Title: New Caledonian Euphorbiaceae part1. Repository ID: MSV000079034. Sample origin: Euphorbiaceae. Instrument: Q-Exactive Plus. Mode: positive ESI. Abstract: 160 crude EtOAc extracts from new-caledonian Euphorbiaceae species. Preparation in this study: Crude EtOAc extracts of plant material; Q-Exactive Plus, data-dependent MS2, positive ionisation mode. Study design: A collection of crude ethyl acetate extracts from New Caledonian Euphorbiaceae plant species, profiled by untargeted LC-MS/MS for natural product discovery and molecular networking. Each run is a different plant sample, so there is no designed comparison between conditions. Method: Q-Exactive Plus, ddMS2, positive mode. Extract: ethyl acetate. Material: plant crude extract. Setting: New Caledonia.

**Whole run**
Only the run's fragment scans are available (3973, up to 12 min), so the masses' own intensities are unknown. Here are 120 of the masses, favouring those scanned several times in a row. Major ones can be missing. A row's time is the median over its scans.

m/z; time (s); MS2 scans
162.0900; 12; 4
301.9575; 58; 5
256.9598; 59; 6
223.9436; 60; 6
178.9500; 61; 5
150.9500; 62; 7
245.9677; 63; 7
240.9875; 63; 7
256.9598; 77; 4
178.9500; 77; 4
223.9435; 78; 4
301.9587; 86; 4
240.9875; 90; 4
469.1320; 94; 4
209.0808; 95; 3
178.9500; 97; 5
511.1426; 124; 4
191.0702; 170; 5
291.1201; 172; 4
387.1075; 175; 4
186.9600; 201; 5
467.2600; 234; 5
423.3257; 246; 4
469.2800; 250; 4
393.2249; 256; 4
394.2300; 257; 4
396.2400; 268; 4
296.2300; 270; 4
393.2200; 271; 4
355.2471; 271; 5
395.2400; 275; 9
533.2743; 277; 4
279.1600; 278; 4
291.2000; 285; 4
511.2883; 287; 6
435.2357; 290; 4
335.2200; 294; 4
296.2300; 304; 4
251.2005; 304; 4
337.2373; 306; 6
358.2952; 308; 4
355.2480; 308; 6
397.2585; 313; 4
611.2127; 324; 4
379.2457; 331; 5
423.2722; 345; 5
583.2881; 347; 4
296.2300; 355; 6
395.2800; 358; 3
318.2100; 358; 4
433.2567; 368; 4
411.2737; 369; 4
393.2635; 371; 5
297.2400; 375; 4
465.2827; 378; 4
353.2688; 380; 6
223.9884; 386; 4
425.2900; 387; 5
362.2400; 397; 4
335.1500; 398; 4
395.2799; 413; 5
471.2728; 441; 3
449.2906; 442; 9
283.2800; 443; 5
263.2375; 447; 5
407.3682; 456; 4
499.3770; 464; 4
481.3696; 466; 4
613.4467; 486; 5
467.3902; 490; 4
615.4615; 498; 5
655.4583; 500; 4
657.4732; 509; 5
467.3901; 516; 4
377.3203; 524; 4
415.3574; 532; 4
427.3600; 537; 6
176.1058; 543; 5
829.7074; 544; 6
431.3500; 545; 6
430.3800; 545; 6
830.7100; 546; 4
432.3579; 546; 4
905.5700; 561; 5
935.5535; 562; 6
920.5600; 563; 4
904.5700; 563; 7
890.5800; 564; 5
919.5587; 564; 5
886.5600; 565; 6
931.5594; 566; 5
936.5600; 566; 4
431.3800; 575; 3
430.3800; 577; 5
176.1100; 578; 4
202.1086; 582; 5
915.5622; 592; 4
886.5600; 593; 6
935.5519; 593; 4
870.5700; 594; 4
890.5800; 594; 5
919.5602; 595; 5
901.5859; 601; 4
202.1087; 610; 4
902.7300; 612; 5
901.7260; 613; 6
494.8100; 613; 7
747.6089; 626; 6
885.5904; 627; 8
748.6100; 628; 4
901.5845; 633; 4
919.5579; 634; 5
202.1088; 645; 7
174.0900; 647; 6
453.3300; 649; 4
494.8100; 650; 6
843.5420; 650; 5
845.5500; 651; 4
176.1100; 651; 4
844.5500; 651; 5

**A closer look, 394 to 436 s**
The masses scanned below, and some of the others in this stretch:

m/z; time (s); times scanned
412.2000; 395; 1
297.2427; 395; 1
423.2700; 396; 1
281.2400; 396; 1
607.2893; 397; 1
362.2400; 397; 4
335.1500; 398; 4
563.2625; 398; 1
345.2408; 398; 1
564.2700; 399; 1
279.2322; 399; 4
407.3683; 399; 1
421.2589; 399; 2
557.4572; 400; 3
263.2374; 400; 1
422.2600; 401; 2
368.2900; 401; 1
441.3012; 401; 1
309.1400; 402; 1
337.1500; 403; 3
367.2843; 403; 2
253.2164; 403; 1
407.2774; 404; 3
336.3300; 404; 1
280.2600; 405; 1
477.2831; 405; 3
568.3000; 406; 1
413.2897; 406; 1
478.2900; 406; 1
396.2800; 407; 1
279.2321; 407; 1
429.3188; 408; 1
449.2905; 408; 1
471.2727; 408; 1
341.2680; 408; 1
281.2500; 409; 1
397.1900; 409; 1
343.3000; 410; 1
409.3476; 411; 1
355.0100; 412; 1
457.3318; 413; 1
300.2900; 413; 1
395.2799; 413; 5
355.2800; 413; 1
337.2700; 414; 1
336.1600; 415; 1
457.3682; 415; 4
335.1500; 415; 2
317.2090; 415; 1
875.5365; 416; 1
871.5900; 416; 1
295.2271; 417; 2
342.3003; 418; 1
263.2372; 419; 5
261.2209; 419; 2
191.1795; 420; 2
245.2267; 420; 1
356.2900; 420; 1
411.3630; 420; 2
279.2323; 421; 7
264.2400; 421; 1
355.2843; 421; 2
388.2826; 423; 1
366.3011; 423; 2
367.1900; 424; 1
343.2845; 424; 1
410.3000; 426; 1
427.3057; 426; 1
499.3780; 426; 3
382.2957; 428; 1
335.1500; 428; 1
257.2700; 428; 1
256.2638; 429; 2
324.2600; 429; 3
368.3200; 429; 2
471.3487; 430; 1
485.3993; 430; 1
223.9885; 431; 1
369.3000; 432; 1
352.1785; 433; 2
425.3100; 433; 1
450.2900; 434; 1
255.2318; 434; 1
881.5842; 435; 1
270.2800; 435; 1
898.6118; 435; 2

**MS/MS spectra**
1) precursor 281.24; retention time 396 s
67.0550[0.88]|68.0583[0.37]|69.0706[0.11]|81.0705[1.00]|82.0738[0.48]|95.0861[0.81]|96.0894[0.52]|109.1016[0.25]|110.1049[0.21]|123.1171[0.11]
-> Small ions: 81.0705 C6H9+, 69.0706 C5H9+, 67.0550 C5H7+.

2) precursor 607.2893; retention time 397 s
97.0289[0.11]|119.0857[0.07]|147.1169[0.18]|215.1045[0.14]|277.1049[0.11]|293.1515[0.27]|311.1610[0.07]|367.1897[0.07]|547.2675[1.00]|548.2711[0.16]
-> Small ions: 119.0857 C9H11+, 97.0289 C5H5O2+.

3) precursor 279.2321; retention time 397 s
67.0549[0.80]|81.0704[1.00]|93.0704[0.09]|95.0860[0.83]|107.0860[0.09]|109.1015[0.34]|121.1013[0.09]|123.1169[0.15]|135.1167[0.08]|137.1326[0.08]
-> Lipid FA 18:3 (C18H30O2, [M+H]+), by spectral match.
Assigned peaks: 67.0549 C5H7+ | 81.0704 C6H9+ | 93.0704 C7H9+ | 95.0860 C7H11+ | 107.0860 C8H11+ | 109.1015 C8H13+ | 123.1169 C9H15+ | 137.1326 C10H17+

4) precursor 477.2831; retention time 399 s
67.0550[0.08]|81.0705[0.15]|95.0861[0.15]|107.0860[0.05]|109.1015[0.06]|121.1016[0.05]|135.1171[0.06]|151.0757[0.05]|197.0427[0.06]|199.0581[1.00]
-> Small ions: 109.1015 C8H13+, 107.0860 C8H11+, 95.0861 C7H11+, 81.0705 C6H9+, 67.0550 C5H7+.

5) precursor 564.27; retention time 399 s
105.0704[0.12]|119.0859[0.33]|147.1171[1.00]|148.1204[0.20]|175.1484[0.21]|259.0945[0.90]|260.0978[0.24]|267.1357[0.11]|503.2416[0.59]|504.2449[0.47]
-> Small ions: 119.0859 C9H11+, 105.0704 C8H9+.

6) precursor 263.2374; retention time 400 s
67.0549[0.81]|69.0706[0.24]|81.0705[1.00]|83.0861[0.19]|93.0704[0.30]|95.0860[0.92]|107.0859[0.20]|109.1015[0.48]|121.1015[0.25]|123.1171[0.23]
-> [M+H-H2O]+ of FA 18:2, C18H32O2; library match, given at the level the spectrum supports. The chain is known only by its carbons and double bonds. Compound class: fatty acid.
Assigned peaks: 67.0549 C5H7+ | 69.0706 C5H9+ | 81.0705 C6H9+ | 83.0861 C6H11+ | 93.0704 C7H9+ | 95.0860 C7H11+ | 107.0859 C8H11+ | 109.1015 C8H13+ | 123.1171 C9H15+

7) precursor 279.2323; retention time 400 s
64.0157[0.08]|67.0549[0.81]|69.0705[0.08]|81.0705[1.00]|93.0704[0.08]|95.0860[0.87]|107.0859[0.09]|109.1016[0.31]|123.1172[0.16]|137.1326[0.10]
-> Lipid FA 18:3 (C18H30O2, [M+H]+), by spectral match.
Assigned peaks: 67.0549 C5H7+ | 69.0705 C5H9+ | 81.0705 C6H9+ | 93.0704 C7H9+ | 95.0860 C7H11+ | 107.0859 C8H11+ | 109.1016 C8H13+ | 123.1172 C9H15+ | 137.1326 C10H17+

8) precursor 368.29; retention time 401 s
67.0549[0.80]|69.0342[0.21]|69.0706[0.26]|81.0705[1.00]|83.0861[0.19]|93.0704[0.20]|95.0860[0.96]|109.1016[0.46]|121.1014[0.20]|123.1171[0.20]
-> Small ions: 123.1171 C9H15+, 109.1016 C8H13+, 95.0860 C7H11+, 93.0704 C7H9+, 83.0861 C6H11+, 81.0705 C6H9+, 69.0706 C5H9+, 69.0342 C4H5O+, 67.0549 C5H7+.

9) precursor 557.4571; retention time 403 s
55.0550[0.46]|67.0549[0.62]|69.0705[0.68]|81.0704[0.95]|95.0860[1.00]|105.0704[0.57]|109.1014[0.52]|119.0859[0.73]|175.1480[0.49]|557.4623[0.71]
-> Small ions: 119.0859 C9H11+, 109.1014 C8H13+, 105.0704 C8H9+, 95.0860 C7H11+, 81.0704 C6H9+, 69.0705 C5H9+, 67.0549 C5H7+, 55.0550 C4H7+.

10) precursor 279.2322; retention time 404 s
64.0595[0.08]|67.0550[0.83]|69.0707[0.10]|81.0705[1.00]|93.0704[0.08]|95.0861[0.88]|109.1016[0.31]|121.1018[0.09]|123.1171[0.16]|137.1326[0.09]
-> C18H30O2, seen as [M+H]+: FA 18:3. Double-bond position and branching are not determined. (fatty acid).
Assigned peaks: 67.0550 C5H7+ | 69.0707 C5H9+ | 81.0705 C6H9+ | 93.0704 C7H9+ | 95.0861 C7H11+ | 109.1016 C8H13+ | 123.1171 C9H15+ | 137.1326 C10H17+

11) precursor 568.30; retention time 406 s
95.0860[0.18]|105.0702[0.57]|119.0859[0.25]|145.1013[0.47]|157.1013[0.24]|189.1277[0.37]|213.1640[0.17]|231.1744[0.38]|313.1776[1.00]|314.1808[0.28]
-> Small ions: 157.1013 C12H13+, 145.1013 C11H13+, 119.0859 C9H11+, 105.0702 C8H9+, 95.0860 C7H11+.

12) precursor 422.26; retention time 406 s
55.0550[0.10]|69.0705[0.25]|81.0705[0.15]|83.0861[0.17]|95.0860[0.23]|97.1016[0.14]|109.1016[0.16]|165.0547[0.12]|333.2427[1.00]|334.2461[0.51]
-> Small ions: 109.1016 C8H13+, 97.1016 C7H13+, 95.0860 C7H11+, 83.0861 C6H11+, 81.0705 C6H9+, 69.0705 C5H9+, 55.0550 C4H7+.

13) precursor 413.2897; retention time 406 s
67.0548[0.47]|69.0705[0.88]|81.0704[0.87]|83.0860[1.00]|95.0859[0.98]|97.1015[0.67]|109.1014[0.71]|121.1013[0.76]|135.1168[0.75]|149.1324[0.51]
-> Tentative: 2-[(E)-11-hydroxy-6-(hydroxymethyl)-2,4,8,10-tetramethyldodec-2-enylidene]-4-methylpentanedioic acid (C23H40O6, [M+H]+), CC(=CC(C)CC(CO)CC(C)CC(C)C(C)O)C=C(CC(C)C(=O)O)C(=O)O, or a close isomer. Chain, branch and double-bond positions are not determined.
Assigned peaks: 67.0548 C5H7+ | 69.0705 C5H9+ | 81.0704 C6H9+ | 83.0860 C6H11+ | 95.0859 C7H11+ | 97.1015 C7H13+ | 109.1014 C8H13+

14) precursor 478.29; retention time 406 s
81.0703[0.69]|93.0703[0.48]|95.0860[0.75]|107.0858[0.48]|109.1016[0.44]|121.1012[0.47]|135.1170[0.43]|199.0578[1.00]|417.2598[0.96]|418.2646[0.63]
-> Small ions: 109.1016 C8H13+, 107.0858 C8H11+, 95.0860 C7H11+, 93.0703 C7H9+, 81.0703 C6H9+.

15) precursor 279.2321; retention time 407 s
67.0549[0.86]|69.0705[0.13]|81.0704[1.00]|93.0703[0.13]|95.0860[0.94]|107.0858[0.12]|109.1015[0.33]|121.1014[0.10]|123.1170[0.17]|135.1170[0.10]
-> C18H32O3, seen as [M+H-H2O]+: FA 18:2;O. The places of the oxygens and of any double bond are not determined.
Assigned peaks: 67.0549 C5H7+ | 69.0705 C5H9+ | 81.0704 C6H9+ | 93.0703 C7H9+ | 95.0860 C7H11+ | 107.0858 C8H11+ | 109.1015 C8H13+ | 123.1170 C9H15+

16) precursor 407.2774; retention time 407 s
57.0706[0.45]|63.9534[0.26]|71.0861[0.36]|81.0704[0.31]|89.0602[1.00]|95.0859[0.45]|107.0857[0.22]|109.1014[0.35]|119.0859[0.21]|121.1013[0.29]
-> Small ions: 119.0859 C9H11+, 109.1014 C8H13+, 107.0857 C8H11+, 95.0859 C7H11+, 89.0602 C4H9O2+, 81.0704 C6H9+, 71.0861 C5H11+, 57.0706 C4H9+. Commonly read as 89.0602 (polyethylene glycol unit), though other structures fit.

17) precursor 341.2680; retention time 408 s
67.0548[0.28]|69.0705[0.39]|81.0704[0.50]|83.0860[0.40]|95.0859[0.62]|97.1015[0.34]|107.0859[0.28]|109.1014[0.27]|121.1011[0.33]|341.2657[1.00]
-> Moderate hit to 11-deoxy Prostaglandin F1-beta, CCCCCC(O)C=CC1CCC(O)C1CCCCCCC(=O)O; C20H36O4 as [M+H]+. The formula is firmer than the structure.
Assigned peaks: 67.0548 C5H7+ | 69.0705 C5H9+ | 81.0704 C6H9+ | 83.0860 C6H11+ | 95.0859 C7H11+ | 107.0859 C8H11+ | 109.1014 C8H13+ | 341.2657 C20H37O4+ precursor

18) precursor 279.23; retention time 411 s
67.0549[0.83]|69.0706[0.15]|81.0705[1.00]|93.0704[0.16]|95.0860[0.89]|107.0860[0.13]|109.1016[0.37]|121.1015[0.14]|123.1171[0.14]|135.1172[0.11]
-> FA 18:2;O, C18H32O3, [M+H-H2O]+ (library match). Only the carbons, unsaturation and extra oxygens of the chain are known. Belongs to fatty acid.
Assigned peaks: 67.0549 C5H7+ | 69.0706 C5H9+ | 81.0705 C6H9+ | 93.0704 C7H9+ | 95.0860 C7H11+ | 107.0860 C8H11+ | 109.1016 C8H13+ | 123.1171 C9H15+

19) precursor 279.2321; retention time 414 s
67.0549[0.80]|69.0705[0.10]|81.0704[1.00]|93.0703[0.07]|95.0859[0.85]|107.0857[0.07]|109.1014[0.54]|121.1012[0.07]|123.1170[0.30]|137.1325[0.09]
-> FA 18:3, C18H30O2, [M+H]+ (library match). Double-bond position and branching are not determined.
Assigned peaks: 67.0549 C5H7+ | 69.0705 C5H9+ | 81.0704 C6H9+ | 93.0703 C7H9+ | 95.0859 C7H11+ | 107.0857 C8H11+ | 109.1014 C8H13+ | 123.1170 C9H15+ | 137.1325 C10H17+

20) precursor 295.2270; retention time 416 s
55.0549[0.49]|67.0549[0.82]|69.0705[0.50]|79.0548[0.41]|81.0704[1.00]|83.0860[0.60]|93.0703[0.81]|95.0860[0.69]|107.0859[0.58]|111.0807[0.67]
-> FA 18:3;O, C18H30O3, [M+H]+ (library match).
Assigned peaks: 55.0549 C4H7+ | 67.0549 C5H7+ | 69.0705 C5H9+ | 79.0548 C6H7+ | 81.0704 C6H9+ | 83.0860 C6H11+ | 93.0703 C7H9+ | 95.0860 C7H11+ | 107.0859 C8H11+

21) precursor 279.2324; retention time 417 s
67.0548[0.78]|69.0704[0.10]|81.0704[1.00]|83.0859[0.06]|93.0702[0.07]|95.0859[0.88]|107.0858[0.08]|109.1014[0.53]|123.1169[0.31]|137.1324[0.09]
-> FA 18:3, C18H30O2, [M+H]+ (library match). Compound class: fatty acid.
Assigned peaks: 67.0548 C5H7+ | 69.0704 C5H9+ | 81.0704 C6H9+ | 83.0859 C6H11+ | 93.0702 C7H9+ | 95.0859 C7H11+ | 107.0858 C8H11+ | 109.1014 C8H13+ | 123.1169 C9H15+ | 137.1324 C10H17+

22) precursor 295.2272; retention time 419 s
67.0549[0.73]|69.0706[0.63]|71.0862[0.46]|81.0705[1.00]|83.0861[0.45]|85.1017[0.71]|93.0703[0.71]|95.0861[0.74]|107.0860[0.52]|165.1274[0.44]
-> C18H30O3, seen as [M+H]+: FA 18:3;O. Compound class: fatty acid.
Assigned peaks: 67.0549 C5H7+ | 69.0706 C5H9+ | 71.0862 C5H11+ | 81.0705 C6H9+ | 83.0861 C6H11+ | 85.1017 C6H13+ | 93.0703 C7H9+ | 95.0861 C7H11+ | 107.0860 C8H11+ | 165.1274 C11H17O+

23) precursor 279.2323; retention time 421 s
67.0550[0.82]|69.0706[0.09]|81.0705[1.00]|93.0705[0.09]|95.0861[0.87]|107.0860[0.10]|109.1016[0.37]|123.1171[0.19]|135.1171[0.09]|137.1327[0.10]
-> [M+H]+ of FA 18:3, C18H30O2; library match, given at the level the spectrum supports. Double-bond position and branching are not determined. Compound class: fatty acid.
Assigned peaks: 67.0550 C5H7+ | 69.0706 C5H9+ | 81.0705 C6H9+ | 93.0705 C7H9+ | 95.0861 C7H11+ | 107.0860 C8H11+ | 109.1016 C8H13+ | 123.1171 C9H15+ | 137.1327 C10H17+

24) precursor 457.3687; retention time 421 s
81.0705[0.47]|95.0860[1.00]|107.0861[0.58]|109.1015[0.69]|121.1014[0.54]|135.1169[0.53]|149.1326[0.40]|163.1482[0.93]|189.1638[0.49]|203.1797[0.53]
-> Ursolic acid, C30H48O3, [M+H]+, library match (level 2). SMILES CC1CCC2(C(=O)O)CCC3(C)C(=CCC4C5(C)CCC(O)C(C)(C)C5CCC43C)C2C1C. Belongs to Lipids and lipid-like molecules / Prenol lipids.
Assigned peaks: 81.0705 C6H9+ | 95.0860 C7H11+ | 107.0861 C8H11+ | 109.1015 C8H13+ | 149.1326 C11H17+ | 163.1482 C12H19+ | 189.1638 C14H21+ | 203.1797 C15H23+

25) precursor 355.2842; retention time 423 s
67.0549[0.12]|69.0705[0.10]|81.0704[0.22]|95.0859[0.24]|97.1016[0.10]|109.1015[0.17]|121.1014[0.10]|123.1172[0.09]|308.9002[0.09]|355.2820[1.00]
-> [M+H]+ of C21H38O4. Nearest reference: MG 18:2; the fit is partial. Double-bond position and branching are not determined. Class: monoacylglycerol.
Assigned peaks: 81.0704 C6H9+ | 95.0859 C7H11+ | 97.1016 C7H13+ | 109.1015 C8H13+ | 123.1172 C9H15+ | 355.2820 C21H39O4+ precursor

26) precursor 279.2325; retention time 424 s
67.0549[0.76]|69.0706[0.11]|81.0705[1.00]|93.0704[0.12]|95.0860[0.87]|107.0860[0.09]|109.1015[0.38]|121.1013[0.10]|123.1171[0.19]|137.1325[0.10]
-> C18H30O2, seen as [M+H]+: FA 18:3. Double-bond position and branching are not determined. (fatty acid).
Assigned peaks: 67.0549 C5H7+ | 69.0706 C5H9+ | 81.0705 C6H9+ | 93.0704 C7H9+ | 95.0860 C7H11+ | 107.0860 C8H11+ | 109.1015 C8H13+ | 123.1171 C9H15+ | 137.1325 C10H17+

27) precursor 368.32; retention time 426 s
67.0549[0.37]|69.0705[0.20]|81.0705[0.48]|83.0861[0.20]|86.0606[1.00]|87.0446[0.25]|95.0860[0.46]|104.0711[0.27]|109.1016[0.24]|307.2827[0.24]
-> Small ions: 109.1016 C8H13+, 104.0711 C4H10NO2+, 95.0860 C7H11+, 87.0446 C4H7O2+, 86.0606 C4H8NO+, 83.0861 C6H11+, 81.0705 C6H9+, 69.0705 C5H9+, 67.0549 C5H7+.

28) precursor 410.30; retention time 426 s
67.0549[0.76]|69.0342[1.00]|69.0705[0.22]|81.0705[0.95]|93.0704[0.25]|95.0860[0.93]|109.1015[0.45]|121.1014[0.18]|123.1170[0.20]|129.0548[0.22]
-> Small ions: 123.1170 C9H15+, 109.1015 C8H13+, 95.0860 C7H11+, 93.0704 C7H9+, 81.0705 C6H9+, 69.0705 C5H9+, 69.0342 C4H5O+, 67.0549 C5H7+.

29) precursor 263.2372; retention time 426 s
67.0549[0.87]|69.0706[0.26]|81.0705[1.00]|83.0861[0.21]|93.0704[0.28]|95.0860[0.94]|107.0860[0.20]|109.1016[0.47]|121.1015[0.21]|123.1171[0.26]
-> Lipid FA 18:2 (C18H32O2, [M+H-H2O]+), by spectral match. The chain is known only by its carbons and double bonds.
Assigned peaks: 67.0549 C5H7+ | 69.0706 C5H9+ | 81.0705 C6H9+ | 83.0861 C6H11+ | 93.0704 C7H9+ | 95.0860 C7H11+ | 107.0860 C8H11+ | 109.1016 C8H13+ | 123.1171 C9H15+

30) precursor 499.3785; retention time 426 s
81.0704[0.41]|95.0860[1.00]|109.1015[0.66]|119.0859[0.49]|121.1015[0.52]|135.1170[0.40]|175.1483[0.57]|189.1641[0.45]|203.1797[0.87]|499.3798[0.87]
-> [M+H]+ of C32H50O4. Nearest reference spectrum 2a-Acetoxy-3,22-stictandione, CC(=O)OC1CC2(C)C(CCC3(C)C2CCC2C4(C)CCC(C)(C)C(=O)C4CCC23C)C(C)(C)C1=O; the fit is partial, so an isomer is as likely. Ambiguous: Ursolic acid 3-acetate (CC(=O)OC1CCC2(C)C(CCC3(C)C2CC=C2C4C(C)C(C)CCC4(C(=O)O)CCC23C)C1(C)C) fits too.
Assigned peaks: 81.0704 C6H9+ | 95.0860 C7H11+ | 109.1015 C8H13+ | 119.0859 C9H11+ | 175.1483 C13H19+ | 189.1641 C14H21+ | 203.1797 C15H23+ | 499.3798 C32H51O4+ precursor

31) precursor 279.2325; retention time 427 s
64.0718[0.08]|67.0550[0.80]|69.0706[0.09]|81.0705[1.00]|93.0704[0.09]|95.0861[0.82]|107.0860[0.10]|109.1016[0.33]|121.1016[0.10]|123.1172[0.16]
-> C18H30O2, seen as [M+H]+: FA 18:3. (fatty acid).
Assigned peaks: 67.0550 C5H7+ | 69.0706 C5H9+ | 81.0705 C6H9+ | 93.0704 C7H9+ | 95.0861 C7H11+ | 107.0860 C8H11+ | 109.1016 C8H13+ | 123.1172 C9H15+

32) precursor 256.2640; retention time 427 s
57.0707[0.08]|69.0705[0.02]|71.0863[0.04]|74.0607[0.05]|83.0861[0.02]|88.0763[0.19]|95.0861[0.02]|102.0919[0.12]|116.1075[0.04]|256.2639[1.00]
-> [M+H]+, C16H33NO, CCCCCCCCCCCCCCCC(N)=O, Palmitamide [level 2] Chain, branch and double-bond positions are not determined.
Assigned peaks: 57.0707 C4H9+ | 69.0705 C5H9+ | 71.0863 C5H11+ | 74.0607 C3H8NO+ | 83.0861 C6H11+ | 88.0763 C4H10NO+ | 95.0861 C7H11+ | 102.0919 C5H12NO+ | 116.1075 C6H14NO+ | 256.2639 C16H34NO+ precursor

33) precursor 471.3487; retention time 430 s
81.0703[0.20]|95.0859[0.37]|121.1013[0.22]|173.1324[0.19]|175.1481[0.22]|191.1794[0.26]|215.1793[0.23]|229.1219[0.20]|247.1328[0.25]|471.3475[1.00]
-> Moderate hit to 11-Keto-beta-boswellic acid, CC1CCC2(C)CCC3(C)C(=CC(=O)C4C5(C)CCC(O)C(C)(C(=O)O)C5CCC43C)C2C1C; C30H46O4 as [M+H]+. The formula is firmer than the structure. Alternative with the same formula: CC1CCC2(C)CCC3(C)C(=C2C1C)CC(=O)C1C2(C)CCC(O)C(C)(C(=O)O)C2CCC13C. (Prenol lipids).
Assigned peaks: 81.0703 C6H9+ | 95.0859 C7H11+ | 173.1324 C13H17+ | 175.1481 C13H19+ | 191.1794 C14H23+ | 215.1793 C16H23+ | 229.1219 C15H17O2+ | 247.1328 C15H19O3+ | 471.3475 C30H47O4+ precursor

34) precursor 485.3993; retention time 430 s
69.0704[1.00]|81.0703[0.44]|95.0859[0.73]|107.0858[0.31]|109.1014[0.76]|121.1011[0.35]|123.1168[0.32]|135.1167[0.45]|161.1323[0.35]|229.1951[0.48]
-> C32H52O3, [M+H]+: 4,5,9,9,13,20,20-heptamethyl-24-oxahexacyclo[17.3.2.0<1,18>.0<4,17>.0<5,14>.0< 8,13>]tetracos-10-yl acetate or an isomer (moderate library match). CC(=O)OC1CCC2(C)C(CCC3(C)C2CCC2C4C5OCC4(CCC5(C)C)CCC23C)C1(C)C. (Lipids and lipid-like molecules > Prenol lipids).
Assigned peaks: 69.0704 C5H9+ | 81.0703 C6H9+ | 95.0859 C7H11+ | 107.0858 C8H11+ | 109.1014 C8H13+ | 123.1168 C9H15+ | 161.1323 C12H17+

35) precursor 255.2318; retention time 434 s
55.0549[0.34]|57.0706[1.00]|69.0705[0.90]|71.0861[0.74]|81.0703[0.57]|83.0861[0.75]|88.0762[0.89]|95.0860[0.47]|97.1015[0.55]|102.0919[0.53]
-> Small ions: 97.1015 C7H13+, 95.0860 C7H11+, 83.0861 C6H11+, 81.0703 C6H9+, 71.0861 C5H11+, 69.0705 C5H9+, 57.0706 C4H9+, 55.0549 C4H7+.

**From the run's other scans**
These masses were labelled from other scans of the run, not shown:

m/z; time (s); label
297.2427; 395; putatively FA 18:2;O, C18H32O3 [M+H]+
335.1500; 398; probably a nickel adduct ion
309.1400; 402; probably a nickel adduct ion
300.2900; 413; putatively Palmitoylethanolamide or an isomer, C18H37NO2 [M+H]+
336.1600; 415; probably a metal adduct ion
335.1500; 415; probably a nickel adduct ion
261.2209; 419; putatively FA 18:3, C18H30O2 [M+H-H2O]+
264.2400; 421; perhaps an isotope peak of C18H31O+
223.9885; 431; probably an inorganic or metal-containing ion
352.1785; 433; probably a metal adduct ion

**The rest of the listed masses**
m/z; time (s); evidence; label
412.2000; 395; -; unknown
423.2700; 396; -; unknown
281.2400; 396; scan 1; unknown
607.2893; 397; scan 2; unknown
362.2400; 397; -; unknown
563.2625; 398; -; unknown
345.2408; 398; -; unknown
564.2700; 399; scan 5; unknown
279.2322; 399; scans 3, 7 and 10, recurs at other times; putatively FA 18:3, C18H30O2 [M+H]+ (perhaps background, or a peak's tail)
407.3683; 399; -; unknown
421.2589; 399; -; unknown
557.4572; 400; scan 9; unknown
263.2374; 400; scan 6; putatively FA 18:2, C18H32O2 [M+H-H2O]+
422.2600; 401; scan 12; unknown
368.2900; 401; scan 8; unknown
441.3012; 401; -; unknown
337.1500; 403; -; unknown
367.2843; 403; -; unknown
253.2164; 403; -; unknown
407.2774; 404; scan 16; unknown
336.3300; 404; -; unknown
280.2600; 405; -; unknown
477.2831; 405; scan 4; unknown
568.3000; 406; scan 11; unknown
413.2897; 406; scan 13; tentatively 2-[(E)-11-hydroxy-6-(hydroxymethyl)-2,4,8,10-tetramethyldodec-2-enylidene]-4-methylpentanedioic acid or an isomer, C23H40O6 [M+H]+
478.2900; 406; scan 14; unknown
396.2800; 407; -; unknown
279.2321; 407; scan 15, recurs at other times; putatively FA 18:2;O, C18H32O3 [M+H-H2O]+ (perhaps background, or a peak's tail)
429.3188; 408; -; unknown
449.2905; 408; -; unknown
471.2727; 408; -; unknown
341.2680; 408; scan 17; tentatively 11-deoxy Prostaglandin F1-beta or an isomer, C20H36O4 [M+H]+
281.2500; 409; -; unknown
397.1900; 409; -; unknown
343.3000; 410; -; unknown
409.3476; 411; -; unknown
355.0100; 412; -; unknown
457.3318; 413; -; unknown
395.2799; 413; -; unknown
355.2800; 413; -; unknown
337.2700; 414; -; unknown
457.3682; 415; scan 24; putatively Ursolic acid, C30H48O3 [M+H]+
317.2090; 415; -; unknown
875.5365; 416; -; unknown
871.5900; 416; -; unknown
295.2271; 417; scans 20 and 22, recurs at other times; putatively FA 18:3;O, C18H30O3 [M+H]+ (perhaps background, or a peak's tail)
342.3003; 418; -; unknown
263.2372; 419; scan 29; putatively FA 18:2, C18H32O2 [M+H-H2O]+
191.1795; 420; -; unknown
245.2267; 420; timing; probably [M+H-2H2O]+ of the molecule that gives 263.2372 (putatively FA 18:2)
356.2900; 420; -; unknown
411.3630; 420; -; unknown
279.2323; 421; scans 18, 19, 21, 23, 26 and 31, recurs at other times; putatively FA 18:2;O, C18H32O3 [M+H-H2O]+ (perhaps background, or a peak's tail)
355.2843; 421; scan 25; tentatively MG 18:2 or an isomer, C21H38O4 [M+H]+
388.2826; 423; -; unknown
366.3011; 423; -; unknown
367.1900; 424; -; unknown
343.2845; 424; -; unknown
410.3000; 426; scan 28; unknown
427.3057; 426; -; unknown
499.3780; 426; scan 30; tentatively 2a-Acetoxy-3,22-stictandione or an isomer, C32H50O4 [M+H]+
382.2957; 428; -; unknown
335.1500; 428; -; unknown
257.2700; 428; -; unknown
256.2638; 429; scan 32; putatively Palmitamide or an isomer, C16H33NO [M+H]+, usually a lab contaminant
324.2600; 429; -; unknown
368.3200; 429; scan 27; unknown
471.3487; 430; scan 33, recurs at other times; tentatively 11-Keto-beta-boswellic acid or an isomer, C30H46O4 [M+H]+ (perhaps background, or a peak's tail)
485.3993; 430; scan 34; tentatively 4,5,9,9,13,20,20-heptamethyl-24-oxahexacyclo[17.3.2.0<1,18>.0<4,17>.0<5,14>.0< 8,13>]tetracos-10-yl acetate or an isomer, C32H52O3 [M+H]+
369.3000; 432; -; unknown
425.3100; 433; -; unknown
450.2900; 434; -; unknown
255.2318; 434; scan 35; unknown
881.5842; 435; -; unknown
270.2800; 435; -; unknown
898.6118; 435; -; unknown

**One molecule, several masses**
- At 419 s, 2 masses probably come from one molecule, putatively FA 18:2 (C18H32O2): 263.2372 [M+H-H2O]+ and 245.2267 [M+H-2H2O]+.